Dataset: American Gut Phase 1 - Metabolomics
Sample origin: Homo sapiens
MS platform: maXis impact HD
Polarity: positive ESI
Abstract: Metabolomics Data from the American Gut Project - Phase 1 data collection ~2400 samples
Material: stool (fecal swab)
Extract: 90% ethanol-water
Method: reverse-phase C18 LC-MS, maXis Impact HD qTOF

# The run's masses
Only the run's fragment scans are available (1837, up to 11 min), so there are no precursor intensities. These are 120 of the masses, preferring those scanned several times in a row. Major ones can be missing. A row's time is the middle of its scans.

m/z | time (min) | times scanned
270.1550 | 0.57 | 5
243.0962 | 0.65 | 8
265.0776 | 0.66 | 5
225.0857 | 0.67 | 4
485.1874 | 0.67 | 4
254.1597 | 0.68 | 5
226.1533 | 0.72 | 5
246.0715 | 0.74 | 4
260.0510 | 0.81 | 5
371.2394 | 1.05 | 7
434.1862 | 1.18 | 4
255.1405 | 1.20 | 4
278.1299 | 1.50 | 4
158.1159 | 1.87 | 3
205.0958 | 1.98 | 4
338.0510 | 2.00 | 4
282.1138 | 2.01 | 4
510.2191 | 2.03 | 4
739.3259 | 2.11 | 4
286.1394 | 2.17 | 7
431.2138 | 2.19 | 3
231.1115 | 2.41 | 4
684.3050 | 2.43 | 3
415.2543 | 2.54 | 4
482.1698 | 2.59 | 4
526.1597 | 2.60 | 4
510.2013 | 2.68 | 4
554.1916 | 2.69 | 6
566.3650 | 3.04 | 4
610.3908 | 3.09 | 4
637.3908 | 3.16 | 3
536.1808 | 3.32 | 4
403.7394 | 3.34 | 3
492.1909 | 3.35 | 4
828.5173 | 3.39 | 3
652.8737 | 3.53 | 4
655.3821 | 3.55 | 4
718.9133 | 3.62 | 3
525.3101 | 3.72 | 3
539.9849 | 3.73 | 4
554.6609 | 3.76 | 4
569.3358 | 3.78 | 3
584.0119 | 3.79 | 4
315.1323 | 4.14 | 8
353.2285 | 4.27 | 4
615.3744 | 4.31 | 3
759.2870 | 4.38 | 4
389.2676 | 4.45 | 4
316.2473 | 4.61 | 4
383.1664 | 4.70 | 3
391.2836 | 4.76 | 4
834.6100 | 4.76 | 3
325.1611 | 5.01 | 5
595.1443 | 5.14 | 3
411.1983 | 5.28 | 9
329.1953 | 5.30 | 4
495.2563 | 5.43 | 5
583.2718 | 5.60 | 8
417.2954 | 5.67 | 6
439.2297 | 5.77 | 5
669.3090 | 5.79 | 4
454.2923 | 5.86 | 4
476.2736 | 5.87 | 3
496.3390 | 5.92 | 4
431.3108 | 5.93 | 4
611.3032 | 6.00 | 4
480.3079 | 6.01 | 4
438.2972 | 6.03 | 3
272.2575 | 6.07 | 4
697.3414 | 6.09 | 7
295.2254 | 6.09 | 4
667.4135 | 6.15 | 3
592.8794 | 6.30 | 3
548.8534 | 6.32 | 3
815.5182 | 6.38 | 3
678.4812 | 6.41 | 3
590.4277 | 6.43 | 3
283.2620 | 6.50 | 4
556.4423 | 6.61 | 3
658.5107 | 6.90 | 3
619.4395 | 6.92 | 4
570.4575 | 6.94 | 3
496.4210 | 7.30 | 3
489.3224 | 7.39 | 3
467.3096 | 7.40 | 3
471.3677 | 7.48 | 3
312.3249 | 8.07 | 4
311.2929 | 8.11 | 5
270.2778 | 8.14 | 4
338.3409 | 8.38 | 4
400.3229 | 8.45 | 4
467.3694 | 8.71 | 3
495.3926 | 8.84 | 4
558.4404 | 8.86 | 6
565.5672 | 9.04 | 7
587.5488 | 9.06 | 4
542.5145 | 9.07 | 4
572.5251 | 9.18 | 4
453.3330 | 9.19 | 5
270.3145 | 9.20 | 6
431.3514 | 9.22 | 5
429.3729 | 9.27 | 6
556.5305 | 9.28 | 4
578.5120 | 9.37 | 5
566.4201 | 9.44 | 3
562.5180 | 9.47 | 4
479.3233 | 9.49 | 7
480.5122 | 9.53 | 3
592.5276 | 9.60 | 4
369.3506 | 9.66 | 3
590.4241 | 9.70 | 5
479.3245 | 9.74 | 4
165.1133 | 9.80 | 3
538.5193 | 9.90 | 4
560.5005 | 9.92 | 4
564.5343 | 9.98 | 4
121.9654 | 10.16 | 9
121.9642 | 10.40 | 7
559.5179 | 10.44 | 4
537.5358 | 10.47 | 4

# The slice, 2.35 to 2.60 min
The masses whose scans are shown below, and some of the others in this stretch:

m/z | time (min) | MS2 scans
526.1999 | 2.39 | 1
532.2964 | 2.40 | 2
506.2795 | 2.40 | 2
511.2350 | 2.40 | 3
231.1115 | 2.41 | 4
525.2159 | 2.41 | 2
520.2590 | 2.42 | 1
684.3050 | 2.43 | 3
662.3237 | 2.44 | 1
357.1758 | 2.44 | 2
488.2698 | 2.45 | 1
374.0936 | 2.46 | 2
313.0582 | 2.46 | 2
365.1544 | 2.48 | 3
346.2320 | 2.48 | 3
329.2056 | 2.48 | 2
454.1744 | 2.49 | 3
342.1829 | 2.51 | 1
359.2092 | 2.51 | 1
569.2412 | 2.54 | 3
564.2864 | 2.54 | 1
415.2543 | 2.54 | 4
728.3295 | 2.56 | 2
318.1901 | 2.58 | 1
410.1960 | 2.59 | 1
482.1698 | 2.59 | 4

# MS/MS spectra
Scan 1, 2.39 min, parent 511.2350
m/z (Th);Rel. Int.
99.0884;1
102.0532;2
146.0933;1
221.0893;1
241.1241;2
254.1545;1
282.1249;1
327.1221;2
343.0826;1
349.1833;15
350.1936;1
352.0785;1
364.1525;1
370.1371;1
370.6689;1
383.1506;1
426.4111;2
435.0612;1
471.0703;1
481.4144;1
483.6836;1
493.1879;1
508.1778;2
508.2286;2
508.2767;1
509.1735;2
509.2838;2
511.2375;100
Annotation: Neutral losses: C6H10O5 to 349.1833.

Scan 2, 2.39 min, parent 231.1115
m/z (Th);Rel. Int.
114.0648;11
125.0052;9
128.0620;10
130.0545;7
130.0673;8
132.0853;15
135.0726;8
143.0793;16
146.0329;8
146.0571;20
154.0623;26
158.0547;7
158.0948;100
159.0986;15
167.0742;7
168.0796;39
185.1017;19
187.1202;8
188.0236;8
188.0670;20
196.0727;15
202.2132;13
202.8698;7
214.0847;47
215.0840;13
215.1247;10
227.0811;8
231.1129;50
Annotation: Tentative composition C13H15N2O2+. Some main peaks are unassigned, so the spectrum may be mixed.

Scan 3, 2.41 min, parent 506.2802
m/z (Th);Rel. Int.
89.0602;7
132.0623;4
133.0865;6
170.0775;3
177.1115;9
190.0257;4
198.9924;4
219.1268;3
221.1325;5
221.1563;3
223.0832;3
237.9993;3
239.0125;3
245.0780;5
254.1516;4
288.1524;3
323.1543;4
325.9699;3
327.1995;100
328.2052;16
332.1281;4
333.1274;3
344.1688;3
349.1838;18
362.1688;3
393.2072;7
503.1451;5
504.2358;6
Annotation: C20H44NO13+; most likely C20H40O13 as [M+NH4]+. No structure assigned. Confidence 0.83. Likely class: Organooxygen compounds. A better scan would help confirm this.
Chance of each structure for C20H40O13 [M+NH4]+: OCCOCCOCCOCCOCCOCCOCCOC1OC(CO)C(O)C(O)C1O (in silico) (16%) | not listed (84%)
Assigned peaks: 89.0602 = C4H9O2+ | 133.0865 = C6H13O3+ | 221.1325 = C17H17+ | 327.1995 = C14H31O8+

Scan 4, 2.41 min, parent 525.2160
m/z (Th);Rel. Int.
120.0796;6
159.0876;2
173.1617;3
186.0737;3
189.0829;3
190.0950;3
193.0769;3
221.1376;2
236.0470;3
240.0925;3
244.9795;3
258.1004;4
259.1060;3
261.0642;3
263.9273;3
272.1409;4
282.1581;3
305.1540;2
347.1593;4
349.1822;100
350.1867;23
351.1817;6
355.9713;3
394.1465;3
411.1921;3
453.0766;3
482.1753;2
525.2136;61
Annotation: C20H38NaO14+; most likely C20H38O14 as [M+Na]+. No structure assigned. A better scan would help confirm this. Confidence 0.73.
Chance of each structure for C20H38O14 [M+Na]+: O=C(O)C1OC(OCCOCCOCCOCCOCCOCCOCCO)C(O)C(O)C1O (in silico) (12%) | not listed (88%)
Assigned peaks: 349.1822 = C14H30NaO8+ | 351.1817 = C19H27O6+ | 525.2136 = C20H38NaO14+ precursor

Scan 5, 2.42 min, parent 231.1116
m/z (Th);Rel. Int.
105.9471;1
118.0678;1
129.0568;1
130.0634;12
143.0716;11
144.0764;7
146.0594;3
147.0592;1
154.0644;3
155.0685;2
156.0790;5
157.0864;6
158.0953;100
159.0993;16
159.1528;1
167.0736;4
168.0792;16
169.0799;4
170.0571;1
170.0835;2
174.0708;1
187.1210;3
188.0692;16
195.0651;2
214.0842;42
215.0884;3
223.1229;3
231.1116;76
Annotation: Putatively Tetrahydroharman-3-carboxylic acid (C13H14N2O2, [M+H]+): CC1NC(C(=O)O)Cc2c1[nH]c1ccccc21. Belongs to Alkaloids and derivatives > Harmala alkaloids.
Assigned peaks: 146.0594 = C9H8NO+ (C4H7NO lost) | 154.0644 = C11H8N+ (C2H7NO2 lost) | 158.0953 = C11H12N+ (C2H3NO2 lost) | 188.0692 = C11H10NO2+ (C2H5N lost) | 231.1116 = C13H15N2O2+ precursor

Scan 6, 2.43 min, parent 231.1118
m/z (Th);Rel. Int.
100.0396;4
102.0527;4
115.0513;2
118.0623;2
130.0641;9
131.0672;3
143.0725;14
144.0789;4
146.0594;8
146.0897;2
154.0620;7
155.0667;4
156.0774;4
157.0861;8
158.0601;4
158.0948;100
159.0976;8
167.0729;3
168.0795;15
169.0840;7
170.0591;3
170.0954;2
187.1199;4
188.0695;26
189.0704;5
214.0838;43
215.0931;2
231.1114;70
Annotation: Ion formula C13H15N2O2+; adduct and structure open. A better scan would help confirm this.

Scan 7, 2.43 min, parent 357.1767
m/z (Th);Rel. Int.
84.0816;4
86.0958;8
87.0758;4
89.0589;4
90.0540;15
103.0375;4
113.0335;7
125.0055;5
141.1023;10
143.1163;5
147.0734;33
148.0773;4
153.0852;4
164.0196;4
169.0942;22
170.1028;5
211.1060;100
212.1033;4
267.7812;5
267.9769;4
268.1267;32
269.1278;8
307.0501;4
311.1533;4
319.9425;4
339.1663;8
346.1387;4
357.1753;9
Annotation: C15H25N4O6+; most likely C15H24N4O6 as [M+H]+. No structure assigned. Confidence 0.93. Likely class: Carboxylic acids and derivatives.
Chance of each structure for C15H24N4O6 [M+H]+: CC(C)CC1NC(=O)C(CC(=O)NCC(=O)NC(C)C(=O)O)NC1=O (in silico) (13%) | not listed (87%)
Assigned peaks: 86.0958 = C5H12N+ | 90.0540 = C3H8NO2+ | 113.0335 = C4H5N2O2+ | 141.1023 = C7H13N2O+ | 164.0196 = C4H6NO6+ | 211.1060 = C10H15N2O3+ | 339.1663 = C15H23N4O5+ (H2O lost) | 357.1753 = C15H25N4O6+ precursor

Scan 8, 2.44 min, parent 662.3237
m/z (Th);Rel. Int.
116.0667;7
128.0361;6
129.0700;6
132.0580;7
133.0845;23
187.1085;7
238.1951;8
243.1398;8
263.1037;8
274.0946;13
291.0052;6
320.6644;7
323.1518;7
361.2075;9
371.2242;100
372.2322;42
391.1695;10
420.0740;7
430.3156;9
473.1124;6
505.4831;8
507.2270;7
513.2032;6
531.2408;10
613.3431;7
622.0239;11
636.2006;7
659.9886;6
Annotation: Low-mass fragments fit 129.0700 C10H9+.

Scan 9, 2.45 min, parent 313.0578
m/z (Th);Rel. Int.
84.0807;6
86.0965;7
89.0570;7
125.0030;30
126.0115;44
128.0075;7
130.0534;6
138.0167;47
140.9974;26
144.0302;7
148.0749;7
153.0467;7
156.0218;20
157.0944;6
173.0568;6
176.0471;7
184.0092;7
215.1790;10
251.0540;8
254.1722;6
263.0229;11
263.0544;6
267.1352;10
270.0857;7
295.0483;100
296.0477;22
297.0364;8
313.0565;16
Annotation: Low-mass fragments fit 86.0965 C5H12N+, 84.0807 C5H10N+. Tentative formulas, best first: C9H14N4NaO5S+ 0.15.

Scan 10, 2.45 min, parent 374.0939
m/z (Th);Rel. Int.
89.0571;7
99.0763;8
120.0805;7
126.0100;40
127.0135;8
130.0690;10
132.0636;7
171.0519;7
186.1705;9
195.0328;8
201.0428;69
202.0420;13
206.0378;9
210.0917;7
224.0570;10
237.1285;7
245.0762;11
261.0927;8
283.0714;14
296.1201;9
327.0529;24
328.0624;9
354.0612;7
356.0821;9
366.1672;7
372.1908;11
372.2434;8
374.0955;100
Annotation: Neutral losses: H2O to 356.0821. Low-mass fragments fit 120.0805 C8H10N+.

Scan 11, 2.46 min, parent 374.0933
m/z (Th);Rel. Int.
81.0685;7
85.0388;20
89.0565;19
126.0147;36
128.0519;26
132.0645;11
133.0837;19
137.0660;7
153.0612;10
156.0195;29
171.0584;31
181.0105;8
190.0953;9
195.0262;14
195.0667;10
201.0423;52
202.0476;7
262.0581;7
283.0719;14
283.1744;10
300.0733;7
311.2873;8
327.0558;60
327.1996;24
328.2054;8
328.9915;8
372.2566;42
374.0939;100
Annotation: Low-mass fragments fit 132.0645 C5H10NO3+, 85.0388 C3H5N2O+.

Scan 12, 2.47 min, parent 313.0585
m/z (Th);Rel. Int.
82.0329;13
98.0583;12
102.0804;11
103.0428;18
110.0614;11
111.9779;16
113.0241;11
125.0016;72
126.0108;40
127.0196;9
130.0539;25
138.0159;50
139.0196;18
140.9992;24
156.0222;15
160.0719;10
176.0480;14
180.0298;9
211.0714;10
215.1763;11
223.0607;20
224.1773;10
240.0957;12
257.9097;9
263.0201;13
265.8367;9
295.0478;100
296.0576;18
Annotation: Neutral losses: H2O to 295.0478. Low-mass fragments fit 113.0241 C5H5O3+.

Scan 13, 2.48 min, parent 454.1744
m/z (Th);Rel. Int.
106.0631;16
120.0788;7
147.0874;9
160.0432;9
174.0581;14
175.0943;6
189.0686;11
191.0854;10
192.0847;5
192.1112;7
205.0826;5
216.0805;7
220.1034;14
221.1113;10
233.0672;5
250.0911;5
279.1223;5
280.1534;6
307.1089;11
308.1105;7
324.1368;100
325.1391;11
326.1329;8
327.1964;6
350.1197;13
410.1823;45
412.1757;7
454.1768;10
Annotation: C19H28N5O6S+; most likely C19H27N5O6S as [M+H]+. No structure assigned. Confidence 0.78.
Assigned peaks: 147.0874 = C4H11N4O2+ | 160.0432 = C6H10NO2S+ | 174.0581 = C7H12NO2S+ | 205.0826 = C7H13N2O5+ | 220.1034 = C6H14N5O4+ | 233.0672 = C10H9N4O3+ | 324.1368 = C15H22N3O3S+ | 410.1823 = C18H28N5O4S+ (CO2 lost) | 454.1768 = C19H28N5O6S+ precursor

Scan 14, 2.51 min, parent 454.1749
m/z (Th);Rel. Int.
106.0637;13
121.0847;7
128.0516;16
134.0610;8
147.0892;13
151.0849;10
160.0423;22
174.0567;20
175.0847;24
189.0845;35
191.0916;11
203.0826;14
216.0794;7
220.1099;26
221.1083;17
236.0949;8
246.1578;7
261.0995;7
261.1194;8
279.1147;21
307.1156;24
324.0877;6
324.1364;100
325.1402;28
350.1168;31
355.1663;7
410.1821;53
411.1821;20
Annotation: C19H28N5O6S+; most likely C19H27N5O6S as [M+H]+. No structure assigned. Confidence 0.77.
Assigned peaks: 160.0423 = C6H10NO2S+ | 175.0847 = C8H9N5+• | 220.1099 = C8H18N3O2S+ | 261.1194 = C9H17N4O5+ | 279.1147 = C14H19N2O2S+ | 324.1364 = C15H22N3O3S+ | 350.1168 = C16H20N3O4S+

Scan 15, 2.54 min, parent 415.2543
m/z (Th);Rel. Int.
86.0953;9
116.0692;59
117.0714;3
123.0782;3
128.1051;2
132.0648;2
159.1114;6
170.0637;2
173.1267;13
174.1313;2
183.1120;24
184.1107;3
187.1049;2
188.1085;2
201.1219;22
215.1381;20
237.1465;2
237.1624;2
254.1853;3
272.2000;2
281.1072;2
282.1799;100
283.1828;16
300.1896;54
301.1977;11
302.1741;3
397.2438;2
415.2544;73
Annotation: C19H35N4O6+; most likely C19H34N4O6 as [M+H]+. No structure assigned. Confidence 0.98. Likely class: Polypeptides.
Chance of each structure for C19H34N4O6 [M+H]+: CC(C)CC(N)C(=O)NC(CO)C(=O)NC(C(=O)N1CCCC1C(=O)O)C(C)C (in silico) (12%) | CCC(C)C(N)C(=O)NC(CO)C(=O)NC(C(=O)N1CCCC1C(=O)O)C(C)C (in silico) (7%) | not listed (81%)
Assigned peaks: 86.0953 = C5H12N+ | 183.1120 = C9H15N2O2+ | 201.1219 = C9H17N2O3+ | 215.1381 = C10H19N2O3+ | 282.1799 = C14H24N3O3+ | 300.1896 = C14H26N3O4+ | 415.2544 = C19H35N4O6+ precursor

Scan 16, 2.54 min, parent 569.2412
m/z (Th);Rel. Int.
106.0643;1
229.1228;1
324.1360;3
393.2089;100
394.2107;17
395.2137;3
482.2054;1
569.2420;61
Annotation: C22H42NaO15+; most likely C22H42O15 as [M+Na]+. No structure assigned. Confidence 0.83.
Chance of each structure for C22H42O15 [M+Na]+: O=C(O)C1OC(OCCOCCOCCOCCOCCOCCOCCOCCO)C(O)C(O)C1O (in silico) (15%) | not listed (85%)
Assigned peaks: 393.2089 = C16H34NaO9+ | 569.2420 = C22H42NaO15+ precursor

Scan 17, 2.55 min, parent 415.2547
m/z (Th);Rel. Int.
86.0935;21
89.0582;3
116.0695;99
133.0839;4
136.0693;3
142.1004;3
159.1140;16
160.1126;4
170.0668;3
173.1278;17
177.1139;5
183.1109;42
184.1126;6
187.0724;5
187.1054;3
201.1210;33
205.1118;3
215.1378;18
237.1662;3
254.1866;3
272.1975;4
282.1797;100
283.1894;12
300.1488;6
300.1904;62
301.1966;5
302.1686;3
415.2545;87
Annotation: C19H35N4O6+; most likely C19H34N4O6 as [M+H]+. No structure assigned. Confidence 0.98.
Chance of each structure for C19H34N4O6 [M+H]+: CC(C)CC(N)C(=O)NC(CO)C(=O)NC(C(=O)N1CCCC1C(=O)O)C(C)C (in silico) (12%) | CCC(C)C(N)C(=O)NC(CO)C(=O)NC(C(=O)N1CCCC1C(=O)O)C(C)C (in silico) (7%) | not listed (81%)
Assigned peaks: 116.0695 = C5H10NO2+ | 160.1126 = C11H14N+ | 173.1278 = C8H17N2O2+ | 215.1378 = C10H19N2O3+ | 282.1797 = C14H24N3O3+ | 300.1904 = C14H26N3O4+ | 415.2545 = C19H35N4O6+ precursor

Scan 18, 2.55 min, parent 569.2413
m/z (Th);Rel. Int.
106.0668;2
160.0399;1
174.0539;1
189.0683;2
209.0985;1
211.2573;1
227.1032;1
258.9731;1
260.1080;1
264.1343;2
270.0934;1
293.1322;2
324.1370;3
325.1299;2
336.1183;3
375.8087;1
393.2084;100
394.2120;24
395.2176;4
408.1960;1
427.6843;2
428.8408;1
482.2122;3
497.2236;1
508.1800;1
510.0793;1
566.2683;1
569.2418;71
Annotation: C22H42NaO15+; most likely C22H42O15 as [M+Na]+. No structure assigned. Confidence 0.81.
Chance of each structure for C22H42O15 [M+Na]+: O=C(O)C1OC(OCCOCCOCCOCCOCCOCCOCCOCCO)C(O)C(O)C1O (in silico) (15%) | not listed (85%)
Assigned peaks: 393.2084 = C16H34NaO9+ | 569.2418 = C22H42NaO15+ precursor

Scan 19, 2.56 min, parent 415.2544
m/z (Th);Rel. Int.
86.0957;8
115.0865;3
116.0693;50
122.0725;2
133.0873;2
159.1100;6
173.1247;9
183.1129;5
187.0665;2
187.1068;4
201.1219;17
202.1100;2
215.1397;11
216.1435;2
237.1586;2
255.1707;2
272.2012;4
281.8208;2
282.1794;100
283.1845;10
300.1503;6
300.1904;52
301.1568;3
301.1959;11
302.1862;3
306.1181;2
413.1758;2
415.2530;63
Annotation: C19H35N4O6+; most likely C19H34N4O6 as [M+H]+. No structure assigned. Confidence 0.97. Likely class: Polypeptides.
Chance of each structure for C19H34N4O6 [M+H]+: CC(C)CC(N)C(=O)NC(CO)C(=O)NC(C(=O)N1CCCC1C(=O)O)C(C)C (in silico) (12%) | CCC(C)C(N)C(=O)NC(CO)C(=O)NC(C(=O)N1CCCC1C(=O)O)C(C)C (in silico) (7%) | not listed (81%)
Assigned peaks: 86.0957 = C5H12N+ | 183.1129 = C9H15N2O2+ | 187.1068 = C8H15N2O3+ | 201.1219 = C9H17N2O3+ | 215.1397 = C10H19N2O3+ | 272.2012 = C18H26NO+ | 282.1794 = C14H24N3O3+ | 300.1904 = C14H26N3O4+ | 415.2530 = C19H35N4O6+ precursor

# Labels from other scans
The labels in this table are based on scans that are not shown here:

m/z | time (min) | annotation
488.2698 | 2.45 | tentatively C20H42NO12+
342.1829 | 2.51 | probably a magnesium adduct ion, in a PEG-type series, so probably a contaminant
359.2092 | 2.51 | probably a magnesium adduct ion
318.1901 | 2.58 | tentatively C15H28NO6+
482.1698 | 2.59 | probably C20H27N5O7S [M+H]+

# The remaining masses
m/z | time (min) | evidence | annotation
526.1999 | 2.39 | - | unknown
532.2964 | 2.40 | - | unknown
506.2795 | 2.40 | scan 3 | probably C20H40O13 [M+NH4]+
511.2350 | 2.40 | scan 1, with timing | probably [M+Na]+ of the molecule that gives 506.2795 (C20H40O13)
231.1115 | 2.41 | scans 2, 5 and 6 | putatively Tetrahydroharman-3-carboxylic acid, C13H14N2O2 [M+H]+
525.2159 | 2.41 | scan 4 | probably C20H38O14 [M+Na]+
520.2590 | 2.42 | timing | probably [M+NH4]+ of the molecule that gives 525.2159 (C20H38O14)
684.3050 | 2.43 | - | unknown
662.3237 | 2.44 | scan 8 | unknown
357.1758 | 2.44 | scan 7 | probably C15H24N4O6 [M+H]+
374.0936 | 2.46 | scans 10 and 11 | unknown
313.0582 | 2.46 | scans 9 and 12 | unknown
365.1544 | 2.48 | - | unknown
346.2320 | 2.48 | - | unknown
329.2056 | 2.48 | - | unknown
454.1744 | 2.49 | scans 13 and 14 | probably C19H27N5O6S [M+H]+
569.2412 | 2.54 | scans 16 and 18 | probably C22H42O15 [M+Na]+
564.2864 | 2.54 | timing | probably [M+NH4]+ of the molecule that gives 569.2412 (C22H42O15)
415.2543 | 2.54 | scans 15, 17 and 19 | probably C19H34N4O6 [M+H]+
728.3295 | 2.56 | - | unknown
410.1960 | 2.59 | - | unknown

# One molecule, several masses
- At 2.40 min, 2 masses probably come from one molecule, C20H40O13: 506.2795 [M+NH4]+ and 511.2350 [M+Na]+.
- At 2.41 min, 2 masses probably come from one molecule, C20H38O14: 525.2159 [M+Na]+ and 520.2590 [M+NH4]+.
- At 2.54 min, 2 masses probably come from one molecule, C22H42O15: 569.2412 [M+Na]+ and 564.2864 [M+NH4]+.